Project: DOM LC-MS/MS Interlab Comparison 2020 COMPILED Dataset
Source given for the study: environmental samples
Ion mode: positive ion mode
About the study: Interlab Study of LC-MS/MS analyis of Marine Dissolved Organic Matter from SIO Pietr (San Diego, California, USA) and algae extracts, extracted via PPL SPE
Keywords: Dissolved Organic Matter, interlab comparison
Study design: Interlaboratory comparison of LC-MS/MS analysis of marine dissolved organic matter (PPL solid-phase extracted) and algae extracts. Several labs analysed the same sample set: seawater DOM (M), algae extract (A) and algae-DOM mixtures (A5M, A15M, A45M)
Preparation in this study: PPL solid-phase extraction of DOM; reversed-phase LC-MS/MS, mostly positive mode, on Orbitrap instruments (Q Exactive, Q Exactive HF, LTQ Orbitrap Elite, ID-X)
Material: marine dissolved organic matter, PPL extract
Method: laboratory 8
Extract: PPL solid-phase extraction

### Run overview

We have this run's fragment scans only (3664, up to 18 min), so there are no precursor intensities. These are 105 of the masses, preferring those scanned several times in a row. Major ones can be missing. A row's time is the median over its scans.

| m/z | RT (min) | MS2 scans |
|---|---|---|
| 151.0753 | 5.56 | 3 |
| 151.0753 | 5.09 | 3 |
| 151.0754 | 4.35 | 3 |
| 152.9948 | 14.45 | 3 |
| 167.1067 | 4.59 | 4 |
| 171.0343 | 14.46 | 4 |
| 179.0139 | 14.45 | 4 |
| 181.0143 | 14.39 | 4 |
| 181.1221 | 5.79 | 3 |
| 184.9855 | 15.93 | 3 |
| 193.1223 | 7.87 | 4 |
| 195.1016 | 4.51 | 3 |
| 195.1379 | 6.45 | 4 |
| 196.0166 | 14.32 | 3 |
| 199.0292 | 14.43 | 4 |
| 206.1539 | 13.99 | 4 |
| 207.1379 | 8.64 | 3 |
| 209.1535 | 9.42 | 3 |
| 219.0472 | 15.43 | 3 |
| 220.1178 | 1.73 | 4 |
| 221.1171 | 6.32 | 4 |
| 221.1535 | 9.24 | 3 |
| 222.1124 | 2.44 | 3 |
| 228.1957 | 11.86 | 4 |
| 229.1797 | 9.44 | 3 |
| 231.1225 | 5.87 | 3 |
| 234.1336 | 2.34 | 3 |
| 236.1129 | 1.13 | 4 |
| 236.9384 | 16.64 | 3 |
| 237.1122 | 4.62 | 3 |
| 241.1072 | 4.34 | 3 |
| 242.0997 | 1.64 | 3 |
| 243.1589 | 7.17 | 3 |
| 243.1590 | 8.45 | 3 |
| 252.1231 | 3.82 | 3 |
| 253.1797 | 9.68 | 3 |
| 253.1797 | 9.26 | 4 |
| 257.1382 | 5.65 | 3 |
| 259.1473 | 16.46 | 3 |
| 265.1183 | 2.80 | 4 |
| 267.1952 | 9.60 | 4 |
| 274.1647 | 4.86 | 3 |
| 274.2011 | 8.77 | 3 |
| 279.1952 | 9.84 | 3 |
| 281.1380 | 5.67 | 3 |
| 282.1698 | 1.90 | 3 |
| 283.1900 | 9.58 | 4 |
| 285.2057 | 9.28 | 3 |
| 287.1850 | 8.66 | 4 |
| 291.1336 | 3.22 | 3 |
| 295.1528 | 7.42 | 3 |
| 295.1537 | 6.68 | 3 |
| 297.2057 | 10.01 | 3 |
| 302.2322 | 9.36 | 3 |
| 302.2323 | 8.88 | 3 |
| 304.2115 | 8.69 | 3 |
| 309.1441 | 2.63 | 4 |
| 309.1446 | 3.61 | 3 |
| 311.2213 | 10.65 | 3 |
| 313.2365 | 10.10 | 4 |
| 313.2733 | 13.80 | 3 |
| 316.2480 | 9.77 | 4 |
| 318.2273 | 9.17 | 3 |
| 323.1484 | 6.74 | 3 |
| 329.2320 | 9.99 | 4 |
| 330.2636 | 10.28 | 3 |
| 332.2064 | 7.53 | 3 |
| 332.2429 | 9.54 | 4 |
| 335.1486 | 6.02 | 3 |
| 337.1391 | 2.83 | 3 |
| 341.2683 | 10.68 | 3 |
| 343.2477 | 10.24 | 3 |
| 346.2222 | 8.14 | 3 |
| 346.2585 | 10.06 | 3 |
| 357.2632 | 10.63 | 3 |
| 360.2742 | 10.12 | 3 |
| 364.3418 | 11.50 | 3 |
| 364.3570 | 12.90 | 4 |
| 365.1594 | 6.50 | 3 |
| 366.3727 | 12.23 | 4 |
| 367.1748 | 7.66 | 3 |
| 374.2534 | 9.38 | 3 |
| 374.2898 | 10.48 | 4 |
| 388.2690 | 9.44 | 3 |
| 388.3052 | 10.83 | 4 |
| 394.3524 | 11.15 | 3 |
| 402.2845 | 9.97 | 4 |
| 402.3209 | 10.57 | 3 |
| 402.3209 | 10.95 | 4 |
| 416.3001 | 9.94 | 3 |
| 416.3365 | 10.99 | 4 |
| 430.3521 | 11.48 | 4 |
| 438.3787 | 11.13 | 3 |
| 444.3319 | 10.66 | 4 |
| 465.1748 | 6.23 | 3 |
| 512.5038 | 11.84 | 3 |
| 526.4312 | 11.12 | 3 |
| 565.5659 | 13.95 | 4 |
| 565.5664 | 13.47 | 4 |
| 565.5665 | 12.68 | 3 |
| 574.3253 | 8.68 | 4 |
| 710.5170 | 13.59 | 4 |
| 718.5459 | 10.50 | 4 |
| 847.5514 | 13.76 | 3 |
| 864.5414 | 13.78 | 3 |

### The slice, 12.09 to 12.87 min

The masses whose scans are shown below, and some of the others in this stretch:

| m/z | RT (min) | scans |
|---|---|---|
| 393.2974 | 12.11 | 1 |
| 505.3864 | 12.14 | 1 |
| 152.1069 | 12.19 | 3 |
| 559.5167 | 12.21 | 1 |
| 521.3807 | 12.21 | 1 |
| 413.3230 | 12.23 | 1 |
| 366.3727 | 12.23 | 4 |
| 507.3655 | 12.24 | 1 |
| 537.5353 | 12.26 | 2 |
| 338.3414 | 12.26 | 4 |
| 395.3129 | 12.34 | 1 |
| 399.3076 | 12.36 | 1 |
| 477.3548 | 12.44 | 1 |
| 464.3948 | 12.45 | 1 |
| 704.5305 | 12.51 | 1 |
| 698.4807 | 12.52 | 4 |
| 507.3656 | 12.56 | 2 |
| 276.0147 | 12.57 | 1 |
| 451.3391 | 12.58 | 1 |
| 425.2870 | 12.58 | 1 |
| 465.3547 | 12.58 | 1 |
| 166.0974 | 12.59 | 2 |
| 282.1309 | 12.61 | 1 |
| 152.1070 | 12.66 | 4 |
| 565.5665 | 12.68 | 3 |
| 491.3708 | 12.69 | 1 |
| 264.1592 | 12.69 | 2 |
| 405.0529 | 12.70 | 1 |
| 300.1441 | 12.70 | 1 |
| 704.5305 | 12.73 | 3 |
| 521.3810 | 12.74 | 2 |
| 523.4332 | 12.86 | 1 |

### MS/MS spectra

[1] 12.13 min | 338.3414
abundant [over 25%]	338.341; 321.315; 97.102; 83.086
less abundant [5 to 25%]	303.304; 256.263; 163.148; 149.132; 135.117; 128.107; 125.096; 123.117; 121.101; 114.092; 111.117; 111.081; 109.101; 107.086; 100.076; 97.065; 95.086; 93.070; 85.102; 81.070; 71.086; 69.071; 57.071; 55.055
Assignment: C22H43NO, seen as [M+H]+: FA 22:1 amide. (fatty acid amide).
Peak formulas, by exact mass: 55.055: C4H7+; 57.071: C4H9+; 69.071: C5H9+; 71.086: C5H11+; 81.070: C6H9+; 83.086: C6H11+; 85.102: C6H13+; 93.070: C7H9+; 95.086: C7H11+; 97.065: C6H9O+; 97.102: C7H13+; 100.076: C5H10NO+; 107.086: C8H11+; 109.101: C8H13+; 111.081: C7H11O+; 111.117: C8H15+; 114.092: C6H12NO+; 121.101: C9H13+; 123.117: C9H15+; 125.096: C8H13O+; 128.107: C7H14NO+; 135.117: C10H15+; 149.132: C11H17+; 163.148: C12H19+; 303.304: C22H39+ loss of H2O + NH3; 321.315: C22H41O+ loss of NH3; 338.341: C22H44NO+ precursor

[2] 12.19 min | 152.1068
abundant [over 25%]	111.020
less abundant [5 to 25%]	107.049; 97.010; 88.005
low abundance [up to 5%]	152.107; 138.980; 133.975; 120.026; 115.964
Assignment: Tentative composition C9H14NO+. Much of the strong signal is not assigned to this ion.

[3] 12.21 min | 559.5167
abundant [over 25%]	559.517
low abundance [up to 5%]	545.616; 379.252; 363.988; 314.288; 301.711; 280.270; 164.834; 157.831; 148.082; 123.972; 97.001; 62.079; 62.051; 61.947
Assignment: Ion formula C34H68N2NaO2+; adduct and structure open. This ion alone may not settle the call.

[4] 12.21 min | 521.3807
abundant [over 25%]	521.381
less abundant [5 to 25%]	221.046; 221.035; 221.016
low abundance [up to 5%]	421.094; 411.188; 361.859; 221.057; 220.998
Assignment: Ion formula C29H54NaO6+; adduct and structure open. This ion alone may not settle the call.

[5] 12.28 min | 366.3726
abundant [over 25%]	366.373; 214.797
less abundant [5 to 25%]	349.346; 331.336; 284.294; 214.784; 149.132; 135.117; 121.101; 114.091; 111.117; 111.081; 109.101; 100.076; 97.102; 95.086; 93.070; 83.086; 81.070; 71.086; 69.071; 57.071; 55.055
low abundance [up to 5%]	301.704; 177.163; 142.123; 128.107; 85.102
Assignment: Ion formula C24H48NO+; adduct and structure open. Estimated probability 1.00. Class: Fatty Acyls.
Peak formulas, by exact mass: 55.055: C4H7+; 57.071: C4H9+; 69.071: C5H9+; 71.086: C5H11+; 81.070: C6H9+; 83.086: C6H11+; 85.102: C6H13+; 93.070: C7H9+; 95.086: C7H11+; 97.102: C7H13+; 100.076: C5H10NO+; 109.101: C8H13+; 111.081: C7H11O+; 111.117: C8H15+; 114.091: C6H12NO+; 121.101: C9H13+; 128.107: C7H14NO+; 135.117: C10H15+; 142.123: C8H16NO+; 149.132: C11H17+; 177.163: C13H21+; 331.336: C24H43+ loss of H2O + NH3; 366.373: C24H48NO+ precursor

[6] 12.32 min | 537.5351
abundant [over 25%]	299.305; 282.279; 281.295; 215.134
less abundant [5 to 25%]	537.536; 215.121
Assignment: Likely N-[2-(hexadecanoylamino)ethyl]hexadecanamide, CCCCCCCCCCCCCCCC(=O)NCCNC(=O)CCCCCCCCCCCCCCC or a close isomer (C34H68N2O2, [M+H]+). Estimated probability 0.71. Class: Fatty Acyls.
Peak formulas, by exact mass: 281.295: C18H37N2+; 282.279: C18H36NO+; 299.305: C18H39N2O+; 537.536: C34H69N2O2+ precursor

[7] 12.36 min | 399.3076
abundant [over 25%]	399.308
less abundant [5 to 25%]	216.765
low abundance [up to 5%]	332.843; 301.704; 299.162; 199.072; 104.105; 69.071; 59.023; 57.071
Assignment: Ion formula C21H44NaO5+; adduct and structure open. This ion alone may not settle the call.

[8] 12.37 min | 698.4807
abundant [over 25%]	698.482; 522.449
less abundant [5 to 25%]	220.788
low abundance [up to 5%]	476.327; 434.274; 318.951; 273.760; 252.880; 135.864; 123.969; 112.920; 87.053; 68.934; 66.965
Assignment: C36H69NNaO10+; most likely C36H69NO10 as [M+Na]+. No structure assigned. This ion alone may not settle the call. Estimated probability 0.90.
Peak formulas, by exact mass: 434.274: C19H41NNaO8+; 522.449: C30H61NNaO4+ loss of C6H8O6; 698.482: C36H69NNaO10+ precursor

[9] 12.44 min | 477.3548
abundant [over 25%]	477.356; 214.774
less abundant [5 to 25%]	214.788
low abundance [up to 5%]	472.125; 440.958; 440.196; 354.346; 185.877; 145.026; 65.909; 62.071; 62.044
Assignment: Tentative composition C27H50NaO5+. This ion alone may not settle the call.

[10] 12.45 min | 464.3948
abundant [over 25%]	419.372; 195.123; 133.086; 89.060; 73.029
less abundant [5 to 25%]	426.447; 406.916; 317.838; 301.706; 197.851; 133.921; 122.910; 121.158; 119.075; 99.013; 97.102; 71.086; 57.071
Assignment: Tentative composition C25H54NO6+. Estimated probability 0.65.
Peak formulas, by exact mass: 57.071: C4H9+; 71.086: C5H11+; 73.029: C3H5O2+; 97.102: C7H13+; 195.123: C8H19O5+

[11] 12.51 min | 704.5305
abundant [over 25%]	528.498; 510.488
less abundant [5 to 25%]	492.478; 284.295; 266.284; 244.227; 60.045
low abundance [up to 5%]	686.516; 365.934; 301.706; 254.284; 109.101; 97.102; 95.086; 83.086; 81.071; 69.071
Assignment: Tentatively Alpha-Galactouronosylceramide II, CCCCCCCCCCCCCCCC(O)C(COC1OC(C(=O)O)C(O)C(O)C1O)NC(=O)C(O)CCCCCCCCCCCC or a related isomer (C38H73NO10, [M+H]+). Estimated probability 0.69. Class: Sphingolipids.
Peak formulas, by exact mass: 60.045: C2H6NO+; 95.086: C7H11+; 97.102: C7H13+; 266.284: C18H36N+; 284.295: C18H38NO+; 492.478: C32H62NO2+; 510.488: C32H64NO3+ loss of C6H10O7; 528.498: C32H66NO4+ loss of C6H8O6

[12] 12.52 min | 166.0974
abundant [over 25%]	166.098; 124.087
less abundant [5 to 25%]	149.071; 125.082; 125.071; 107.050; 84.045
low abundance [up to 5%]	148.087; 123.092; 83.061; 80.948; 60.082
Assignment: C8H12N3O+; most likely C8H11N3O as [M+H]+. No structure assigned. Estimated probability 0.86.
Peak formulas, by exact mass: 84.045: C4H6NO+ loss of C4H6N2; 107.050: C7H7O+ loss of CH5N3; 124.087: C6H10N3+ loss of C2H2O; 125.071: C6H9N2O+ loss of C2H3N; 149.071: C8H9N2O+ loss of NH3; 166.098: C8H12N3O+ precursor
Candidates for C8H11N3O [M+H]+, with the chance of each: N-(2,5-dimethylpyrimidin-4-yl)acetamide, CC(=O)Nc1nc(C)ncc1C (in silico), p=0.09; CC(=O)Nc1cnc(C)nc1C (in silico), p=0.04; CC(=O)Nc1nc(C)cnc1C (in silico), p=0.04; not listed, p=0.83

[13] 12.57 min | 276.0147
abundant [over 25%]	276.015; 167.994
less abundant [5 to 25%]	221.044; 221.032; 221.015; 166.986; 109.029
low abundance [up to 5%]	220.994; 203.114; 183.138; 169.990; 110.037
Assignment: Tentative composition C13H10NO2S2+. Estimated probability 0.58. Class: Benzothiazoles.
Peak formulas, by exact mass: 109.029: C6H5O2+ loss of C7H5NS2; 167.994: C7H6NS2+ loss of C6H4O2; 276.015: C13H10NO2S2+ precursor
Candidates for C13H9NO2S2 [M+H]+, with the chance of each: 2-(1,3-benzothiazol-2-ylsulfanyl)benzene-1,4-diol, Oc1ccc(O)c(Sc2nc3ccccc3s2)c1, p=0.25; not listed, p=0.75

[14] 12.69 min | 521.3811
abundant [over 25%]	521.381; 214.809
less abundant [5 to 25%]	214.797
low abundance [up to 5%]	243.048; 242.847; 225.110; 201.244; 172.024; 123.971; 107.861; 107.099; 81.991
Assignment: Tentative composition C29H54NaO6+. This ion alone may not settle the call.

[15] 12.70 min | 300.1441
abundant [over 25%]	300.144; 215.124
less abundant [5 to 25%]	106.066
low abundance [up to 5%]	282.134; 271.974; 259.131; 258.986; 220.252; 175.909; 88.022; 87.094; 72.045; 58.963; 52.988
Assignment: Small ions: 106.066 C7H8N+, 72.045 C3H6NO+.

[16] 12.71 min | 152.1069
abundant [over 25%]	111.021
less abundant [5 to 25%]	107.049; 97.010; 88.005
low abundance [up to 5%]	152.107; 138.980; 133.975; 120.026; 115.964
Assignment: Tentative composition C9H14NO+. Much of the strong signal is not assigned to this ion.

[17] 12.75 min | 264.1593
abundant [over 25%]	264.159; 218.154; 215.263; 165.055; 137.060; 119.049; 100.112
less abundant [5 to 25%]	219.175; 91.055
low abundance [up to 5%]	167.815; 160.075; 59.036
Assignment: C15H22NO3+; most likely C15H21NO3 as [M+H]+. No structure assigned. Estimated probability 0.96.
Peak formulas, by exact mass: 91.055: C7H7+ loss of C8H15NO3; 100.112: C6H14N+ loss of C9H8O3; 119.049: C8H7O+ loss of C7H15NO2; 137.060: C8H9O2+ loss of C7H13NO; 165.055: C9H9O3+ loss of C6H13N; 218.154: C14H20NO+ loss of CH2O2; 264.159: C15H22NO3+ precursor
Candidates for C15H21NO3 [M+H]+, with the chance of each: 2-(cyclohexylamino)-2-(4-hydroxyphenyl)propanoic acid, CC(NC1CCCCC1)(C(=O)O)c1ccc(O)cc1, p=0.21; not listed, p=0.79

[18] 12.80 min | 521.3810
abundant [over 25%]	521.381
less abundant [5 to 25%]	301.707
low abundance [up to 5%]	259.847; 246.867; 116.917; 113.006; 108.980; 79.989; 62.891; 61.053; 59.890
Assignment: Tentative composition C29H54NaO6+. This ion alone may not settle the call.

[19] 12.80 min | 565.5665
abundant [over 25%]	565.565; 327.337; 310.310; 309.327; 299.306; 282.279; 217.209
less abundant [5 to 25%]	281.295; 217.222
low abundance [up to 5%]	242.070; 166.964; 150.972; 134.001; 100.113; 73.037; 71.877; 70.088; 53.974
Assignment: Likely N-[2-(hexadecanoylamino)ethyl]octadecanamide, CCCCCCCCCCCCCCCCCC(=O)NCCNC(=O)CCCCCCCCCCCCCCC or a close isomer (C36H72N2O2, [M+H]+). Estimated probability 0.72.
Peak formulas, by exact mass: 281.295: C18H37N2+; 282.279: C18H36NO+; 299.306: C18H39N2O+; 309.327: C20H41N2+; 310.310: C20H40NO+; 565.565: C36H73N2O2+ precursor

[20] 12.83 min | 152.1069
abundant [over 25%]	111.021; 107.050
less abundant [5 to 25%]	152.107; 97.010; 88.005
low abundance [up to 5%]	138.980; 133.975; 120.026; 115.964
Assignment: Tentative composition C9H14NO+. Much of the strong signal is not assigned to this ion.

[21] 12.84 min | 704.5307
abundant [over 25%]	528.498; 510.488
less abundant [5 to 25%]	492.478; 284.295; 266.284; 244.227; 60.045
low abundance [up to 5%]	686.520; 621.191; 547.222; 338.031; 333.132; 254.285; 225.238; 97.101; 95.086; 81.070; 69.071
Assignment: Tentatively Alpha-Galactouronosylceramide II, CCCCCCCCCCCCCCCC(O)C(COC1OC(C(=O)O)C(O)C(O)C1O)NC(=O)C(O)CCCCCCCCCCCC or a related isomer (C38H73NO10, [M+H]+). Estimated probability 0.69. Class: Sphingolipids.
Peak formulas, by exact mass: 60.045: C2H6NO+; 95.086: C7H11+; 244.227: C14H30NO2+; 266.284: C18H36N+; 284.295: C18H38NO+; 492.478: C32H62NO2+; 510.488: C32H64NO3+ loss of C6H10O7; 528.498: C32H66NO4+ loss of C6H8O6

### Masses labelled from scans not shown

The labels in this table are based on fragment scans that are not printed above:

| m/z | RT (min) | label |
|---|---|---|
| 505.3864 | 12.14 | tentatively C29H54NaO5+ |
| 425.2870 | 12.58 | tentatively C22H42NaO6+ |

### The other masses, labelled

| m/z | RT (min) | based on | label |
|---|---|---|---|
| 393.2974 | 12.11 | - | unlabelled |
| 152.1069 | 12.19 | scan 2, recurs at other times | tentatively C9H14NO+ (the spectrum may be mixed) (perhaps background, or a peak's tail) |
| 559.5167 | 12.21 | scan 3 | probably C34H68N2NaO2+ |
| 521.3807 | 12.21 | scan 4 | probably C29H54NaO6+ |
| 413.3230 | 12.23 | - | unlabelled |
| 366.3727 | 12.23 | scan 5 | C24H48NO+ |
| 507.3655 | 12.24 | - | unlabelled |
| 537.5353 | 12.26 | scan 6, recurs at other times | likely N-[2-(hexadecanoylamino)ethyl]hexadecanamide or an isomer, C34H68N2O2 [M+H]+, usually a lab contaminant (perhaps background, or a peak's tail) |
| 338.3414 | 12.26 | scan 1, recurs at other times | putatively FA 22:1 amide, C22H43NO [M+H]+, usually a lab contaminant (perhaps background, or a peak's tail) |
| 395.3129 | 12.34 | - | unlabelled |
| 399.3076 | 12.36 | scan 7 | probably C21H44NaO5+ |
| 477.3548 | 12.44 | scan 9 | tentatively C27H50NaO5+ |
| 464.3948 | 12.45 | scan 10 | tentatively C25H54NO6+ |
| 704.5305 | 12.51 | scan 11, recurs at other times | tentatively Alpha-Galactouronosylceramide II or an isomer, C38H73NO10 [M+H]+ (perhaps background, or a peak's tail) |
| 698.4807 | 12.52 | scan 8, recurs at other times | probably C36H69NO10 [M+Na]+ (perhaps background, or a peak's tail) |
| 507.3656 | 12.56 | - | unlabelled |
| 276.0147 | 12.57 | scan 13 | tentatively C13H10NO2S2+ |
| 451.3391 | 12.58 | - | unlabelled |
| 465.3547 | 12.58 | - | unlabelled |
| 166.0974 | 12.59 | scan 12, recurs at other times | probably C8H11N3O [M+H]+ (perhaps background, or a peak's tail) |
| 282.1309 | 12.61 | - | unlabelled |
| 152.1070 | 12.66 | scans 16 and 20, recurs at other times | tentatively C9H14NO+ (the spectrum may be mixed) (perhaps background, or a peak's tail) |
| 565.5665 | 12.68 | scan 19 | likely N-[2-(hexadecanoylamino)ethyl]octadecanamide or an isomer, C36H72N2O2 [M+H]+, usually a lab contaminant |
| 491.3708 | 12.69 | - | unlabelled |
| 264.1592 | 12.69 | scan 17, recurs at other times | probably C15H21NO3 [M+H]+ (perhaps background, or a peak's tail) |
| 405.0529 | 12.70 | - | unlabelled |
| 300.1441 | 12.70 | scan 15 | unlabelled |
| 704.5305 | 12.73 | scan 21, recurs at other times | tentatively Alpha-Galactouronosylceramide II or an isomer, C38H73NO10 [M+H]+ (perhaps background, or a peak's tail) |
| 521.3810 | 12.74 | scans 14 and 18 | tentatively C29H54NaO6+ |
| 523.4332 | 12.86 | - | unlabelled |